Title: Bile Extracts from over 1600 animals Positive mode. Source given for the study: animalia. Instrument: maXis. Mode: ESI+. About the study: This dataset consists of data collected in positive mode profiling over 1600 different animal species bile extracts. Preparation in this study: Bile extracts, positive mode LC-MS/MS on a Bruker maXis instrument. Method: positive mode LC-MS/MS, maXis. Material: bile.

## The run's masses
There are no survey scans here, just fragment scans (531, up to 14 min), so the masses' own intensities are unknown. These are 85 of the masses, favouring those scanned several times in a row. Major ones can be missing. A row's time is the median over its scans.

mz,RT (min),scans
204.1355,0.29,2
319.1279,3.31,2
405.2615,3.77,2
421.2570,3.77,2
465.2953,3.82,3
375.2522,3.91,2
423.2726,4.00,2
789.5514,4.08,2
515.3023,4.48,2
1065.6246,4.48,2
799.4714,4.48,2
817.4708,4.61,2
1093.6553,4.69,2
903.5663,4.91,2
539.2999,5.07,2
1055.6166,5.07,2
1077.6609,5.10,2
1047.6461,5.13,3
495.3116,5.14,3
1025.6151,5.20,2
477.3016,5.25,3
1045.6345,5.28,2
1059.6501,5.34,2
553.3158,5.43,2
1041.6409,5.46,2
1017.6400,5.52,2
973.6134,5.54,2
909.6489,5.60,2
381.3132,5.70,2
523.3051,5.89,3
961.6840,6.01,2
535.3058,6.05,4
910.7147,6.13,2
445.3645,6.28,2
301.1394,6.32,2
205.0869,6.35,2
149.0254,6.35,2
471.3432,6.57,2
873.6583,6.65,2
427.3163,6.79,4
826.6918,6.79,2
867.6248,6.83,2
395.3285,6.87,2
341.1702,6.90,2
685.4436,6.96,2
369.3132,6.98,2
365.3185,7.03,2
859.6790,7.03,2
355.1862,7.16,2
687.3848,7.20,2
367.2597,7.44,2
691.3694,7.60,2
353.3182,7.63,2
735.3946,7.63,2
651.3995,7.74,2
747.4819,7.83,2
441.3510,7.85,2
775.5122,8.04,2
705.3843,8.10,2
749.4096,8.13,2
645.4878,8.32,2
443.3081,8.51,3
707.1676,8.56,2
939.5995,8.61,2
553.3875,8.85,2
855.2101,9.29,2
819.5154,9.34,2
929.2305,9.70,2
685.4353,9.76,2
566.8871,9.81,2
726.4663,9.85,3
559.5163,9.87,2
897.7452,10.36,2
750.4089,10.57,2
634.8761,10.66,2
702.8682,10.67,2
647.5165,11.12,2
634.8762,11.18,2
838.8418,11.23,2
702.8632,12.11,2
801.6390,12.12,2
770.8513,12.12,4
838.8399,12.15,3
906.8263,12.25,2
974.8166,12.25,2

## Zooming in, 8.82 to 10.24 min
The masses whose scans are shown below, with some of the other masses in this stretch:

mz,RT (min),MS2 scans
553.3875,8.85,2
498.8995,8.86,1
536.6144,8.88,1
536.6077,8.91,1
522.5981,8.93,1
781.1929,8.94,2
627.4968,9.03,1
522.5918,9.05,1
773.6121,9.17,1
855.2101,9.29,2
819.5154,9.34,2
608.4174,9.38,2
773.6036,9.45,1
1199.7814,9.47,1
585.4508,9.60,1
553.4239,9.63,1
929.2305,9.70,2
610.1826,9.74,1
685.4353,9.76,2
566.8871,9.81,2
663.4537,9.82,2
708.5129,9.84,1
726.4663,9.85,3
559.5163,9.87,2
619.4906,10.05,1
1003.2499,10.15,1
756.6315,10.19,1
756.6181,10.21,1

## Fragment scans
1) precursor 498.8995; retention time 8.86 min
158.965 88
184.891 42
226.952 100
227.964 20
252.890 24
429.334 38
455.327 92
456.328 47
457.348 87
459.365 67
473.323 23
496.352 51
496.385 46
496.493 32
Reads as salt cluster ion. This scan alone may not settle the call. Confidence 0.78.

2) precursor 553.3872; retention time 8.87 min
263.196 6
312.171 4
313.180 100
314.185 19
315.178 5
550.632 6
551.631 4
Ion formula probably C30H58NaO5S+. Confidence 0.71.
Structure candidates for C30H58O5S [M+Na]+, most likely first:
- Didodecyl 3,3'-sulphinylbispropionate, CCCCCCCCCCCCOC(=O)CC[S+]([O-])CCC(=O)OCCCCCCCCCCCC, p=0.37
- other, p=0.63

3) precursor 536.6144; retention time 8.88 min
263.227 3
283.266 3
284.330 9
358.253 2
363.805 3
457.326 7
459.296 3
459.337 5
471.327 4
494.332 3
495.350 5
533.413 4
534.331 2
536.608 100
Ion formula probably C37H78N+. This scan alone may not settle the call.

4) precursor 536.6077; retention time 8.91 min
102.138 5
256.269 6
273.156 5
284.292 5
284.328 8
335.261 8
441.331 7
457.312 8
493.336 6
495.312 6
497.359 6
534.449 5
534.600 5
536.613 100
Ion formula probably C37H78N+. This scan alone may not settle the call.

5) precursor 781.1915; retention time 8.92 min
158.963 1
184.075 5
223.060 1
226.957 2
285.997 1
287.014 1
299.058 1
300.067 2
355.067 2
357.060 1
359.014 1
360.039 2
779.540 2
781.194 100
Reads as siloxane background ion. This scan alone may not settle the call. Confidence 0.93.

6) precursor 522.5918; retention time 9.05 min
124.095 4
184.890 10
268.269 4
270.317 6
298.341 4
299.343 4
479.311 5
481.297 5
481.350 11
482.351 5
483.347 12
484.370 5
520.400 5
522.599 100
Ion formula probably C36H76N+. This scan alone may not settle the call.

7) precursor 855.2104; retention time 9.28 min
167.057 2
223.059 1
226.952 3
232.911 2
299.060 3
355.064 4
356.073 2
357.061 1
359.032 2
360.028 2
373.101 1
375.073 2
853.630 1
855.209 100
Ion formula probably C42H40NaO18+. This scan alone may not settle the call. Confidence 0.78.

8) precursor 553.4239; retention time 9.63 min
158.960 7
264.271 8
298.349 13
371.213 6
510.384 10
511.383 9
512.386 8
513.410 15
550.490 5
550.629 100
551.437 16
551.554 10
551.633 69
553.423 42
Ion formula probably C34H58NaO4+. This scan alone may not settle the call. Much of the strong signal is not assigned to this ion.

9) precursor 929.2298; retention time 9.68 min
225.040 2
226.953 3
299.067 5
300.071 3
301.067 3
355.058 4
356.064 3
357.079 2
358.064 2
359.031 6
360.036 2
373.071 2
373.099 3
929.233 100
Reads as siloxane background ion. This scan alone may not settle the call. Confidence 0.93.

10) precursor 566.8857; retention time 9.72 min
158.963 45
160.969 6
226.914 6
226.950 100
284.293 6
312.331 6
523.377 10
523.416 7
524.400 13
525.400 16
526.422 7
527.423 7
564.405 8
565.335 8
Reads as salt cluster ion. Confidence 0.57.

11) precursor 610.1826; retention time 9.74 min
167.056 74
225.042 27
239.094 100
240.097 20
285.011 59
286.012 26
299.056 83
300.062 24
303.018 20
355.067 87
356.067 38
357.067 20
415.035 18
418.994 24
Reads as siloxane background ion. Confidence 0.95.

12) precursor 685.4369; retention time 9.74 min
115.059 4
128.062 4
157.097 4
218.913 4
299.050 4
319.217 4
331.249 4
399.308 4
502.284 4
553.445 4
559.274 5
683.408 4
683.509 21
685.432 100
Ion formula probably C42H63NaO4P+. This ion alone may not settle the call.

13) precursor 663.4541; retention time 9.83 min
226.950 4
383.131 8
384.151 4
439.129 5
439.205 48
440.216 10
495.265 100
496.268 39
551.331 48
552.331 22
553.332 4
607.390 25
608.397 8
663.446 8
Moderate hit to Tris(2,4-di-tert-butylphenyl)phosphate, CC(C)(C)c1ccc(OP(=O)(Oc2ccc(C(C)(C)C)cc2C(C)(C)C)Oc2ccc(C(C)(C)C)cc2C(C)(C)C)c(C(C)(C)C)c1; C42H63O4P as [M+H]+. The formula is firmer than the structure. Belongs to Organic acids and derivatives / Organic phosphoric acids and derivatives.

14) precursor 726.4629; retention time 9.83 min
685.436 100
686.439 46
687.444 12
Tentative formulas, best first: C35H68NO14+ 0.11. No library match.

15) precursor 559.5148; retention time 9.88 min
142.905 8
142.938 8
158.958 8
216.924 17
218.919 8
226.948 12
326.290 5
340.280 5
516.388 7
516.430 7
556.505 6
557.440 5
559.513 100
Reads as inorganic or metal-containing ion. This scan alone may not settle the call. Confidence 0.78.

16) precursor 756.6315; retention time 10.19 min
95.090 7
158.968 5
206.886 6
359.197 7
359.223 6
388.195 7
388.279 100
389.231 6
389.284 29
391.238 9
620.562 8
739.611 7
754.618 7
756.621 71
Tentative formulas, best first: C44H86NO8+ 0.62. The first would be C44H85NO8 as [M+H]+. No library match.

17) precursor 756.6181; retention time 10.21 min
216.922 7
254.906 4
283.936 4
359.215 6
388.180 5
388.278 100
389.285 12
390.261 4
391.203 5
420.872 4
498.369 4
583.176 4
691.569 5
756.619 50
Tentative formulas, best first: C44H87NO6P+ 0.15. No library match.

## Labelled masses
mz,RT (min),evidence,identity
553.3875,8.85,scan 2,tentatively C30H58NaO5S+
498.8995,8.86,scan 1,probably a salt cluster ion
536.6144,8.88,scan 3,tentatively C37H78N+
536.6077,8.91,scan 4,tentatively C37H78N+
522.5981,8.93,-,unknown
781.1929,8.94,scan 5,probably a siloxane background ion
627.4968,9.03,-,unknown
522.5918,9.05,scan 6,tentatively C36H76N+
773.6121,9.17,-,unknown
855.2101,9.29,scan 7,tentatively C42H40NaO18+
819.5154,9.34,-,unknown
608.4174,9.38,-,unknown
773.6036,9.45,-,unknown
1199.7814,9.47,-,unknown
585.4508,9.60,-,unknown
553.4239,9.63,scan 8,tentatively C34H58NaO4+ (the spectrum may be mixed)
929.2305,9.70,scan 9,probably a siloxane background ion
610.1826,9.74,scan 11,probably a siloxane background ion
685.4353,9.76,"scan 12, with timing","probably [M+Na]+ of the molecule that gives 663.4537 (tentatively Tris(2,4-di-tert-butylphenyl)phosphate or an isomer), usually a lab contaminant"
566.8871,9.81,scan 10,probably a salt cluster ion
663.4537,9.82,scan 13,"tentatively Tris(2,4-di-tert-butylphenyl)phosphate or an isomer, C42H63O4P [M+H]+, usually a lab contaminant"
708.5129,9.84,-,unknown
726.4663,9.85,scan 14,unknown
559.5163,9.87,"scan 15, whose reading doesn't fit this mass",unknown
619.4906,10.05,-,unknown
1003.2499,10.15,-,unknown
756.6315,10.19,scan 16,unknown
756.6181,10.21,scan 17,unknown

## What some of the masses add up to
- At 9.82 min, 2 masses probably come from one molecule, tentatively Tris(2,4-di-tert-butylphenyl)phosphate or an isomer (C42H63O4P), usually a lab contaminant: 663.4537 [M+H]+ and 685.4353 [M+Na]+.